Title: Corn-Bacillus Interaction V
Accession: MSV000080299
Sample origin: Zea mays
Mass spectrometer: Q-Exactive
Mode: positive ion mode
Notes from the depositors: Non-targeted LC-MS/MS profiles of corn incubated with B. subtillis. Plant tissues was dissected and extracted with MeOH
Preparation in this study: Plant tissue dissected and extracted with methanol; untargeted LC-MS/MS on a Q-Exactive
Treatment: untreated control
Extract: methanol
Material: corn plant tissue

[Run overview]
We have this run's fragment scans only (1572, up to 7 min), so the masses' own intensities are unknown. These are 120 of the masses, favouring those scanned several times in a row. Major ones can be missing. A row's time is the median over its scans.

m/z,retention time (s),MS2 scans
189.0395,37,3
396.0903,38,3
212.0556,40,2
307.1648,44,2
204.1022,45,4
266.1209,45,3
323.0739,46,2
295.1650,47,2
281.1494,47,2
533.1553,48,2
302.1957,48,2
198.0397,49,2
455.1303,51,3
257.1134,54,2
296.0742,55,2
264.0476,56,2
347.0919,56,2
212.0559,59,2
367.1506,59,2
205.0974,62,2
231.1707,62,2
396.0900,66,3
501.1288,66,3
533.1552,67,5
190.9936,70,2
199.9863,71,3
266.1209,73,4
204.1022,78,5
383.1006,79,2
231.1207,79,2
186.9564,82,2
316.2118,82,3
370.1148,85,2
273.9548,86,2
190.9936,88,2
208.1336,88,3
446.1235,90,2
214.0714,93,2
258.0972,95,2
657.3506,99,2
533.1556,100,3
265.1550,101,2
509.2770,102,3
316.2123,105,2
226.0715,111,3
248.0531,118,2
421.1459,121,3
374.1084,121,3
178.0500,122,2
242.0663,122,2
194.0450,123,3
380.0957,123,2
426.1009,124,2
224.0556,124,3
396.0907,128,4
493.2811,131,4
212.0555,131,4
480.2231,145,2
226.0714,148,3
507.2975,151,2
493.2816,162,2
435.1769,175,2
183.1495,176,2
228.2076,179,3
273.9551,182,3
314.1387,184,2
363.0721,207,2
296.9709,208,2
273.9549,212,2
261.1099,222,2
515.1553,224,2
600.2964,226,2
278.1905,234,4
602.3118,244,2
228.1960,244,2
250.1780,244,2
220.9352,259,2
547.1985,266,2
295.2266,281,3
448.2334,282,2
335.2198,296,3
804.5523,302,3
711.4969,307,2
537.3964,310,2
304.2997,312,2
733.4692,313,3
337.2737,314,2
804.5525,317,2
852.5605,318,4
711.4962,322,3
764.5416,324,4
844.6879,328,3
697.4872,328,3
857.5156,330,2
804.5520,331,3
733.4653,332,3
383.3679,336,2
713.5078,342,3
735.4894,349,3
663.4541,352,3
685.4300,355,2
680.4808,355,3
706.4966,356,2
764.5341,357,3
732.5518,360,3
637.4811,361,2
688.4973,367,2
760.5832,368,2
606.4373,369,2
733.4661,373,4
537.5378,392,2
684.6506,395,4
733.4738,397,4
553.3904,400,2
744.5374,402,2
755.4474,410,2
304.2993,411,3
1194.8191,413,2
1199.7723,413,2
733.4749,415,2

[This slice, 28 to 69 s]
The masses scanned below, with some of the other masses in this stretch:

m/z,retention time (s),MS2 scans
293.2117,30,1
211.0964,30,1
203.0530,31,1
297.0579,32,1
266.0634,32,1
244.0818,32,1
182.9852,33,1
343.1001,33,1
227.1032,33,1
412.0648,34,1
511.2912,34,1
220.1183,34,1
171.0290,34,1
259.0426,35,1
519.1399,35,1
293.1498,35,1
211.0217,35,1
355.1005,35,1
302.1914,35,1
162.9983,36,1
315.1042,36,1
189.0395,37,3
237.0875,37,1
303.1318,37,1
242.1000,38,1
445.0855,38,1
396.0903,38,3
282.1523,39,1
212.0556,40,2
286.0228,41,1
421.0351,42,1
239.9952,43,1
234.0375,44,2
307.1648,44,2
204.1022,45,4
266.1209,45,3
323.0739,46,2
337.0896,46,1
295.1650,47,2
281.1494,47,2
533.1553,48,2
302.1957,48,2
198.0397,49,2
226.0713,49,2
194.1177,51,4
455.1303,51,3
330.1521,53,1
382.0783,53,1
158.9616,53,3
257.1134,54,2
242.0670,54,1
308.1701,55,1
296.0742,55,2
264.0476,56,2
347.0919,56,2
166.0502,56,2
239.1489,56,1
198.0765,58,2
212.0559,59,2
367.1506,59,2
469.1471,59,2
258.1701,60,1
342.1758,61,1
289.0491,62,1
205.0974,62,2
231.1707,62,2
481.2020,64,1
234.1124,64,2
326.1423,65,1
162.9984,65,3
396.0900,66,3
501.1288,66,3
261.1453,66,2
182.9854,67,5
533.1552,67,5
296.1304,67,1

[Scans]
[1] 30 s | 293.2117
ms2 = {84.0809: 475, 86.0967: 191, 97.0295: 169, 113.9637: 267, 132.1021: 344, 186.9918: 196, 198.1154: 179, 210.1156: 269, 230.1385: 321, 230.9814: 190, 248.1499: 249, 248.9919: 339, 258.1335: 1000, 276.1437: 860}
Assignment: Fragments with one fitting formula: 97.0295 C5H5O2+, 86.0967 C5H12N+, 84.0809 C5H10N+. No confident formula. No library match.

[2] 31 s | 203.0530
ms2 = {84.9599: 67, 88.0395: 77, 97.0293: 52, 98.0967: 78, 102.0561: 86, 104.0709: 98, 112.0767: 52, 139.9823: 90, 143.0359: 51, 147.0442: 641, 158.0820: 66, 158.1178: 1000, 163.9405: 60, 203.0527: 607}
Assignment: Tentative composition C6H12NaO6+. A better scan would help confirm this. Some main peaks are unassigned, so the spectrum may be mixed.

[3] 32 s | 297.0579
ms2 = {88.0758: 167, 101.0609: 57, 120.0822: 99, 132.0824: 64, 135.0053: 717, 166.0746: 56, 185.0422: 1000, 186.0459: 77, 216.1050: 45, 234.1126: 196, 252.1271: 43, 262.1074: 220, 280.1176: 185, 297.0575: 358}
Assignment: C11H14NaO8+; most likely C11H14O8 as [M+Na]+. No structure assigned. A better scan would help confirm this. Confidence 0.90.
Chance of each structure for C11H14O8 [M+Na]+:
Erigeroside, O=c1ccocc1OC1OC(CO)C(O)C(O)C1O (13%)
O=C(OC1OC(CO)C(O)C(O)C1O)c1ccco1 (in silico) (6%)
none of these (81%)
Peak formulas, by exact mass:
135.0053: C5H4NaO3+ loss of C6H10O5
185.0422: C6H10NaO5+ loss of C5H4O3
297.0575: precursor

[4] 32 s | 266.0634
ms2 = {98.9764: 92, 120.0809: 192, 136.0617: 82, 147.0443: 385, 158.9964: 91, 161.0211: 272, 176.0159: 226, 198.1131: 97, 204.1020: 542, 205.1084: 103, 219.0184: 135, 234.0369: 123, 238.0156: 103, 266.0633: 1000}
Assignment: Composition C10H13NNaO6+; not identified further. This ion alone may not settle the call.

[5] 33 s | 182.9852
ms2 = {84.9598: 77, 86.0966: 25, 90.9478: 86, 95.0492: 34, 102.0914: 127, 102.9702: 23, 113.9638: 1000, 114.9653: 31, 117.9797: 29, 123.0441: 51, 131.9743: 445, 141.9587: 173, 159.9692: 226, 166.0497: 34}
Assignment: Likely inorganic or metal-containing ion. Confidence 0.80.

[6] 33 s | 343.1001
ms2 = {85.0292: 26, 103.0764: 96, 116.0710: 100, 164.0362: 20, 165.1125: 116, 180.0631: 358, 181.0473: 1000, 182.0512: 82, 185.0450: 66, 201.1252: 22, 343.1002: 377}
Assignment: Tentative composition C13H20NaO9+. Confidence 0.65.
Peak formulas, by exact mass:
103.0764: C5H11O2+
165.1125: C7H17O4+ loss of C6H3NaO5
181.0473: C7H10NaO4+ loss of C6H10O5
185.0450: C8H9O5+ loss of C5H11NaO4
343.1002: precursor

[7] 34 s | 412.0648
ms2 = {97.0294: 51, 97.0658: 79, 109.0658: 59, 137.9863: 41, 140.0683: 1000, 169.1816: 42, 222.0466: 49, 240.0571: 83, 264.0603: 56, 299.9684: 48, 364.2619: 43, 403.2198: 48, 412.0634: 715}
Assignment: Tentative composition C15H19KNO10+. This ion alone may not settle the call. Some main peaks are unassigned, so the spectrum may be mixed.

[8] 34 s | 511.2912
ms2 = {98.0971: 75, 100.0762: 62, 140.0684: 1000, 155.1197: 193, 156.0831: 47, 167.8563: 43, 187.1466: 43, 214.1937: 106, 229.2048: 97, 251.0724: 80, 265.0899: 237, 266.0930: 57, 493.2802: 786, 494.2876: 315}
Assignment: C28H39N4O5+; most likely C28H38N4O5 as [M+H]+. No structure assigned. A better scan would help confirm this. Confidence 0.89.
Peak formulas, by exact mass:
98.0971: C6H12N+
100.0762: C5H10NO+
265.0899: C20H11N+•
493.2802: C28H37N4O4+ loss of H2O
494.2876: C28H38N4O4+•

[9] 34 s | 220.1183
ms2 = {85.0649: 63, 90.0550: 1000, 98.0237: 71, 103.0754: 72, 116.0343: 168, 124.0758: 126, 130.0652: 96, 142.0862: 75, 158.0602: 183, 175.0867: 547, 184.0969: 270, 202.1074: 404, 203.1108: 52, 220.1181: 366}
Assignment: [M+H]+ of C9H17NO5: pantothenic acid, CC(C)(CO)C(O)C(=O)NCCC(=O)O. Confidence 0.94.
Chance of each structure for C9H17NO5 [M+H]+:
pantothenic acid, CC(C)(CO)C(O)C(=O)NCCC(=O)O (94%)
none of these (6%)
Peak formulas, by exact mass:
85.0649: C5H9O+ loss of C4H9NO4
90.0550: C3H8NO2+ loss of C6H10O3
98.0237: C4H4NO2+
103.0754: C5H11O2+ from *C(O)C(C)(C)CO
116.0343: C4H6NO3+ from *C(=O)NCCC(=O)O
124.0758: C7H10NO+
130.0652: C9H8N+
142.0862: C7H12NO2+ loss of C2H6O3
184.0969: C9H14NO3+ loss of 2 H2O
202.1074: C9H16NO4+ loss of H2O
220.1181: precursor

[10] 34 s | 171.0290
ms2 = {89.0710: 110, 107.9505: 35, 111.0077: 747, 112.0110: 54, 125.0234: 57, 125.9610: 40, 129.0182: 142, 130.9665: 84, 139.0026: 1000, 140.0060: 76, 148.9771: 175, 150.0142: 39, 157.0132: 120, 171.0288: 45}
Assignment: C7H7O5+; most likely C7H6O5 as [M+H]+. No structure assigned. Confidence 0.83.
Chance of each structure for C7H6O5 [M+H]+:
methyl 2-(2,5-dioxofuran-3-yl)acetate, COC(=O)CC1=CC(=O)OC1=O (35%)
none of these (65%)
Peak formulas, by exact mass:
111.0077: C5H3O3+ loss of C2H4O2
125.0234: C6H5O3+ loss of CH2O2
129.0182: C5H5O4+ loss of C2H2O
157.0132: C6H5O5+ loss of CH2
171.0288: precursor

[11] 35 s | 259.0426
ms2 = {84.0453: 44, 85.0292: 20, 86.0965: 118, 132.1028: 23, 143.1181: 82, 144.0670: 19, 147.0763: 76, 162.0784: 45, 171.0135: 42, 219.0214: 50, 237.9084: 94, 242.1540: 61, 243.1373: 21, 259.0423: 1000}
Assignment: Fragments with one fitting formula: 85.0292 C4H5O2+. No confident formula. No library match.

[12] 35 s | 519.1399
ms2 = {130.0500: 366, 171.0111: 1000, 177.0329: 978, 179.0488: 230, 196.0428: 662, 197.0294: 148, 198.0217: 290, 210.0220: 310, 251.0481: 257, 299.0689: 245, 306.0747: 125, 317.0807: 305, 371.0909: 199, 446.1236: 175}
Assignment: C19H27N4O11S+; most likely C19H26N4O11S as [M+H]+. No structure assigned. Confidence 0.81.
Peak formulas, by exact mass:
130.0500: C5H8NO3+
171.0111: C7H7O3S+
196.0428: C9H10NO2S+
197.0294: C5H9O8+
198.0217: C8H8NO3S+
210.0220: C9H8NO3S+
299.0689: C12H15N2O5S+
317.0807: C12H17N2O6S+
371.0909: C15H19N2O7S+ loss of C4H8N2O4
446.1236: C17H24N3O9S+ loss of C2H3NO2

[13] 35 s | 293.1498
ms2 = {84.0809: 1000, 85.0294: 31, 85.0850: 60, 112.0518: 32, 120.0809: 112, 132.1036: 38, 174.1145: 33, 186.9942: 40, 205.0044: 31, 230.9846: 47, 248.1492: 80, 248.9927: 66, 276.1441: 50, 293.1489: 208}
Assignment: C15H21N2O4+; most likely C15H20N2O4 as [M+H]+. No structure assigned. A better scan would help confirm this. Confidence 0.70.
Peak formulas, by exact mass:
84.0809: C5H10N+
120.0809: C8H10N+ loss of C7H11NO4
293.1489: precursor

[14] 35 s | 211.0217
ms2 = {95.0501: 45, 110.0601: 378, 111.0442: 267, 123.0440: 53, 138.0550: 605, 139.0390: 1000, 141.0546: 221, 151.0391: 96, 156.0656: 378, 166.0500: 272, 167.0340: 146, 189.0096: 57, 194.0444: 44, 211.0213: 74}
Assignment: Composition C7H8NaO6+; not identified further. This ion alone may not settle the call. Some main peaks are unassigned, so the spectrum may be mixed.

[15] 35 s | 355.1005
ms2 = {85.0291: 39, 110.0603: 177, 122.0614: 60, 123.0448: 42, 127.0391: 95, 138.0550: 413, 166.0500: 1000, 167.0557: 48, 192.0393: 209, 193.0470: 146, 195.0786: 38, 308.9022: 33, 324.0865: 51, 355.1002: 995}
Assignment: C14H20NaO9+; most likely C14H20O9 as [M+Na]+. No structure assigned. Some main peaks are unassigned, so the spectrum may be mixed.

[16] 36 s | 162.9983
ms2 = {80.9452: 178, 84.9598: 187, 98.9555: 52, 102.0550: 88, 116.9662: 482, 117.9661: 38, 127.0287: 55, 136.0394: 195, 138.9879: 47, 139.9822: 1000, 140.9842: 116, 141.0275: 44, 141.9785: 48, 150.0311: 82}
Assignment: Likely inorganic or metal-containing ion. Confidence 0.80.

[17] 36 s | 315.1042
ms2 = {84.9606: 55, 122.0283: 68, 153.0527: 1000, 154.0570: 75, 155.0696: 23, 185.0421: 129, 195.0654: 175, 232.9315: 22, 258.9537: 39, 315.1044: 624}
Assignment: Tentative composition C12H20NaO8+. A better scan would help confirm this. Confidence 0.74.
Peak formulas, by exact mass:
153.0527: C6H10NaO3+ loss of C6H10O5
185.0421: C6H10NaO5+ loss of C6H10O3
195.0654: C10H11O4+
315.1044: precursor

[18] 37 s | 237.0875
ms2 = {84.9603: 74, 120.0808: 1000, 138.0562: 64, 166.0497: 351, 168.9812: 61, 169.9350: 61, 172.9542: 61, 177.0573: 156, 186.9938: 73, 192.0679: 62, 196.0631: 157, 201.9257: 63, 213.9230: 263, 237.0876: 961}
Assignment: Tentatively Formylkynurenine, NC(CC(=O)c1ccccc1NC=O)C(=O)O (C11H12N2O4, [M+H]+). A better scan would help confirm this. Confidence 0.54.
Chance of each structure for C11H12N2O4 [M+H]+:
Formylkynurenine, NC(CC(=O)c1ccccc1NC=O)C(=O)O (54%)
4-(2-aminophenyl)-2-formamido-4-oxobutanoic acid, Nc1ccccc1C(=O)CC(NC=O)C(=O)O (3%)
none of these (43%)
Peak formulas, by exact mass:
120.0808: C8H10N+ loss of C3H3NO4
166.0497: C8H8NO3+ loss of C3H5NO
237.0876: precursor

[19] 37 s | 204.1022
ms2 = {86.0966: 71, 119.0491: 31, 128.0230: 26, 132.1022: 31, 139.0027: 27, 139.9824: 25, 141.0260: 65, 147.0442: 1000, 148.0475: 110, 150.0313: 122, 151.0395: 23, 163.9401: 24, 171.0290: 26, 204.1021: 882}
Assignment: Tentative composition C12H14NO2+. A better scan would help confirm this. Confidence 0.81.
Peak formulas, by exact mass:
147.0442: C9H7O2+ loss of C3H7N
204.1021: precursor

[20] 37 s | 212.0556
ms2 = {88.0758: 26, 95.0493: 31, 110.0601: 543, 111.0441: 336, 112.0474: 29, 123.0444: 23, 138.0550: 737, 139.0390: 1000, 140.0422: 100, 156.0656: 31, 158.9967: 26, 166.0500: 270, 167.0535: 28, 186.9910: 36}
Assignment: [M+H]+ of C9H9NO5, probably DIMBOA, COc1ccc2c(c1)OC(O)C(=O)N2O. Confidence 0.74.
Chance of each structure for C9H9NO5 [M+H]+:
DIMBOA, COc1ccc2c(c1)OC(O)C(=O)N2O (74%)
2,5-dihydroxy-7-methoxy-4H-1,4-benzoxazin-3-one, COc1cc(O)c2c(c1)OC(O)C(=O)N2 (3%)
none of these (23%)
Peak formulas, by exact mass:
110.0601: C6H8NO+ loss of C3H2O4
111.0441: C6H7O2+ loss of C3H3NO3
138.0550: C7H8NO2+ loss of C2H2O3
139.0390: C7H7O3+ loss of C2H3NO2
166.0500: C8H8NO3+ loss of CH2O2

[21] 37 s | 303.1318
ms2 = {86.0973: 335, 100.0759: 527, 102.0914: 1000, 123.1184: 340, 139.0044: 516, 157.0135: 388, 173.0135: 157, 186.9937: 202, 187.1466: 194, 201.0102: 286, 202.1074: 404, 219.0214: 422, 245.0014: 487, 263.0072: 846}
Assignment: Tentative composition C14H20N2NaO4+. This ion alone may not settle the call.

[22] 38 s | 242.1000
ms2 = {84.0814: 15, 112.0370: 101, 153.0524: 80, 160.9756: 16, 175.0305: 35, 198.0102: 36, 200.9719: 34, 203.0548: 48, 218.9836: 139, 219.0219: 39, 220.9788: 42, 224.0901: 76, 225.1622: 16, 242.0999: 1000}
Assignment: Elutes with scan 9, and the two masses fit one molecule, C9H17NO5, as [M+H]+ there and [M+Na]+ here. So this ion is probably C9H17NNaO5+.

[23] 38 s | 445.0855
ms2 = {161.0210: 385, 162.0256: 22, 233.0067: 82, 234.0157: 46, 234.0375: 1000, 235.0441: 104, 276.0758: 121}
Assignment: Comes out with scan 20, and the two masses fit one molecule, C9H9NO5, as [M+H]+ there and [2M+Na]+ here. The ion is then C18H18N2NaO10+.
Peak formulas, by exact mass:
161.0210: C7H6NaO3+
233.0067: C9H6NaO6+
234.0375: C9H9NNaO5+

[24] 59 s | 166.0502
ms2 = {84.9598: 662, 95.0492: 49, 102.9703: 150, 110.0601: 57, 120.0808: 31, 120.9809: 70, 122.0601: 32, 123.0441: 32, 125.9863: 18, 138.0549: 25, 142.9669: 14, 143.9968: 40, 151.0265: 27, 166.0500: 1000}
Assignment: Probably not a sample metabolite as such: calcium adduct ion, CaC2H12N3O3+. Confidence 0.59.

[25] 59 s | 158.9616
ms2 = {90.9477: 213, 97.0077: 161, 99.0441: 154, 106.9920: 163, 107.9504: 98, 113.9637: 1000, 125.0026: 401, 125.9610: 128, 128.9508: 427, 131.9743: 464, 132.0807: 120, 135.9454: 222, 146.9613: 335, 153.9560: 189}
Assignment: Likely salt cluster ion. Confidence 0.80.

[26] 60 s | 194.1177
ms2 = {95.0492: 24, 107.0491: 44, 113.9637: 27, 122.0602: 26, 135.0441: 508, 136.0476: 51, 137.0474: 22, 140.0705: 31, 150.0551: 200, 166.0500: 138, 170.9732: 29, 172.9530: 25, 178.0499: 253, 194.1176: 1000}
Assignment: C11H16NO2+; most likely C11H15NO2 as [M+H]+. No structure assigned. Confidence 0.72.
Peak formulas, by exact mass:
95.0492: C6H7O+ loss of C5H9NO
107.0491: C7H7O+ loss of C4H9NO
122.0602: C7H8NO+ loss of C4H8O
135.0441: C8H7O2+ loss of C3H9N
140.0705: C7H10NO2+ loss of C4H6
150.0551: C8H8NO2+ loss of C3H8
194.1176: precursor

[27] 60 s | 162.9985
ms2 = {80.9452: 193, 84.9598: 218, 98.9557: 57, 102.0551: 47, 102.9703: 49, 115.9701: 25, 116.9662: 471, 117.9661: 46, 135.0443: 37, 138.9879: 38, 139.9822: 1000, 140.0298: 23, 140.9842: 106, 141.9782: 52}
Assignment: Likely inorganic or metal-containing ion. Confidence 0.80.

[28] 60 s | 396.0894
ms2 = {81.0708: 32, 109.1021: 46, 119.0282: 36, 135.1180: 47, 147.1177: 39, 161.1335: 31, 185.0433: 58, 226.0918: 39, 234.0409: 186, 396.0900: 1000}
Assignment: C15H19NNaO10+; most likely C15H19NO10 as [M+Na]+. No structure assigned. A better scan would help confirm this. Confidence 0.85.
Chance of each structure for C15H19NO10 [M+Na]+:
DIMBOA + O-Hex, COc1ccc2c(c1)OC(OC1OC(CO)C(O)C(O)C1O)C(=O)N2O (18%)
COC(=O)CC(C=CC(=O)O)=C(C#N)OC1OC(CO)C(O)C(O)C1O (7%)
none of these (75%)
Peak formulas, by exact mass:
81.0708: C6H9+
109.1021: C8H13+
135.1180: C10H15+
147.1177: C11H15+
161.1335: C12H17+
185.0433: C6H10NaO5+
226.0918: C7H16NO7+ loss of C8H3NaO3
234.0409: C11H8NO5+
396.0900: precursor

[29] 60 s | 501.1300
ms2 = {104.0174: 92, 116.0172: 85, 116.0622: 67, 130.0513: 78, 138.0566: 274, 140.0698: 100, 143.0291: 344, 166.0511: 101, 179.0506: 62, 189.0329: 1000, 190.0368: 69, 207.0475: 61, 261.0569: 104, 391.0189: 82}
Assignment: Tentative formulas, best first: C19H25N4O10S+ 0.09. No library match.

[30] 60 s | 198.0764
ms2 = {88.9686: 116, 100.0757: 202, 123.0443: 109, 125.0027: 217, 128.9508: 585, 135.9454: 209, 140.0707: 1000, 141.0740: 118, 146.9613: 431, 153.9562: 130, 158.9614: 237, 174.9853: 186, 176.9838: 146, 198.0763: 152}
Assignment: Tentative composition C9H12NO4+. A better scan would help confirm this. Some main peaks are unassigned, so the spectrum may be mixed.

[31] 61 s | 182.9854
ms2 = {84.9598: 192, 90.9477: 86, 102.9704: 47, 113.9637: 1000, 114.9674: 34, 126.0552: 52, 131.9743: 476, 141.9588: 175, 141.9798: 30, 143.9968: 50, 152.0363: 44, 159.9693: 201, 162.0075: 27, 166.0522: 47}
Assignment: Likely inorganic or metal-containing ion. Confidence 0.80.

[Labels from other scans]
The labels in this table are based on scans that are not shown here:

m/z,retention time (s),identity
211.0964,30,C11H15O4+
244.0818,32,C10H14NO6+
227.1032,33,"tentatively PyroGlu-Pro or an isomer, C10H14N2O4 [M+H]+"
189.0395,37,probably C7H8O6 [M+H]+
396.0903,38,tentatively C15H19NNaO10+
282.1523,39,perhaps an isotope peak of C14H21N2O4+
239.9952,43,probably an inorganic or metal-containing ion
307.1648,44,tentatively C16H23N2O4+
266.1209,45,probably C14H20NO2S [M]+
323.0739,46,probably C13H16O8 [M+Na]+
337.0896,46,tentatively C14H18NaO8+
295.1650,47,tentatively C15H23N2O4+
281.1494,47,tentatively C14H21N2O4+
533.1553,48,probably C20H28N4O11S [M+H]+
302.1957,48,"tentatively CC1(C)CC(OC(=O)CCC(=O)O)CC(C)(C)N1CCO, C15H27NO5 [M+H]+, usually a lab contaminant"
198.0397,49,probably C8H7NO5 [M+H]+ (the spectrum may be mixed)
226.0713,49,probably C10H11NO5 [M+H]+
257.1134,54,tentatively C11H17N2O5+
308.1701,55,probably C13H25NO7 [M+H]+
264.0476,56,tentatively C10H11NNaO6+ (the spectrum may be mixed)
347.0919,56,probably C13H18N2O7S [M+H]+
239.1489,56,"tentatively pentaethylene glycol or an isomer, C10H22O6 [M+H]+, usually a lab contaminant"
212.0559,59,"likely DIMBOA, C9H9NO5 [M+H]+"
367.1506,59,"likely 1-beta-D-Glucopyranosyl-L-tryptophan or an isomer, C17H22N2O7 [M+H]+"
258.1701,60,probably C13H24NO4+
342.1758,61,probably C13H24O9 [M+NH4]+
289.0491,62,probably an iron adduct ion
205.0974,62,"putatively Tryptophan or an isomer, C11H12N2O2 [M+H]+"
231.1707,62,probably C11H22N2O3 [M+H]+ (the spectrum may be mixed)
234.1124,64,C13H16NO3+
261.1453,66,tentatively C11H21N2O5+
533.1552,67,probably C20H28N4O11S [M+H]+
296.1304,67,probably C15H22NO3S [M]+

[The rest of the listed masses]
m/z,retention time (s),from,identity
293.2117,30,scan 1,no label
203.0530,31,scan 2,tentatively C6H12NaO6+ (the spectrum may be mixed)
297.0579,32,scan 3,probably C11H14O8 [M+Na]+
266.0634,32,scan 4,probably C10H13NNaO6+
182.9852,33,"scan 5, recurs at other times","probably an inorganic or metal-containing ion (perhaps background, or a peak's tail)"
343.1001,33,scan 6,tentatively C13H20NaO9+
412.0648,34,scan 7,tentatively C15H19KNO10+ (the spectrum may be mixed)
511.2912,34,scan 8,probably C28H38N4O5 [M+H]+
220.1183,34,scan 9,"pantothenic acid, C9H17NO5 [M+H]+"
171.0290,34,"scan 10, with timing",probably [M+H-H2O]+ of the molecule that gives 189.0395 (C7H8O6)
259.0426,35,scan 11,no label
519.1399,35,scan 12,probably C19H26N4O11S [M+H]+
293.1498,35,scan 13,probably C15H20N2O4 [M+H]+
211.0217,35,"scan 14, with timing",probably [M+Na]+ of the molecule that gives 189.0395 (C7H8O6)
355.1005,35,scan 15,probably C14H20O9 [M+Na]+ (the spectrum may be mixed)
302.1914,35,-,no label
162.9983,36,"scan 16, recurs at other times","probably an inorganic or metal-containing ion (perhaps background, or a peak's tail)"
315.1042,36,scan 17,tentatively C12H20NaO8+
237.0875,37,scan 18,"tentatively Formylkynurenine, C11H12N2O4 [M+H]+"
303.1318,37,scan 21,tentatively C14H20N2NaO4+
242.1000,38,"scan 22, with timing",probably [M+Na]+ of the molecule that gives 220.1183 (pantothenic acid)
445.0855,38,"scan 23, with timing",probably [2M+Na]+ of the molecule that gives 212.0556 (likely DIMBOA)
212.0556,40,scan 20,"likely DIMBOA, C9H9NO5 [M+H]+"
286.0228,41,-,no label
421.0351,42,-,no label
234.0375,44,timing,probably [M+Na]+ of the molecule that gives 212.0556 (likely DIMBOA)
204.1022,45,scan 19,tentatively C12H14NO2+
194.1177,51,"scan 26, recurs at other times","probably C11H15NO2 [M+H]+ (perhaps background, or a peak's tail)"
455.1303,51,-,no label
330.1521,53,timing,probably [M+Na]+ of the molecule that gives 308.1701 (C13H25NO7)
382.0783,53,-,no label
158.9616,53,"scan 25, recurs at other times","probably a salt cluster ion (perhaps background, or a peak's tail)"
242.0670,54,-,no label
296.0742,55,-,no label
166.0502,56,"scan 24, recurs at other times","probably a calcium adduct ion (perhaps background, or a peak's tail)"
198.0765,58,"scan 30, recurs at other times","tentatively C9H12NO4+ (the spectrum may be mixed) (perhaps background, or a peak's tail)"
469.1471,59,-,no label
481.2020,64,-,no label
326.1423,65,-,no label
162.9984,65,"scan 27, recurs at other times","probably an inorganic or metal-containing ion (perhaps background, or a peak's tail)"
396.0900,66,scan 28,probably C15H19NO10 [M+Na]+
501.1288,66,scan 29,no label
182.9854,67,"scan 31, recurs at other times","probably an inorganic or metal-containing ion (perhaps background, or a peak's tail)"

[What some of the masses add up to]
- At 34 s, 2 masses probably come from one molecule, pantothenic acid (C9H17NO5): 220.1183 [M+H]+ and 242.1000 [M+Na]+.
- At 37 s, 3 masses probably come from one molecule, C7H8O6: 189.0395 [M+H]+, 211.0217 [M+Na]+ and 171.0290 [M+H-H2O]+.
- At 40 s, 3 masses probably come from one molecule, likely DIMBOA (C9H9NO5): 212.0556 [M+H]+, 234.0375 [M+Na]+ and 445.0855 [2M+Na]+.
- At 55 s, 2 masses probably come from one molecule, C13H25NO7: 308.1701 [M+H]+ and 330.1521 [M+Na]+.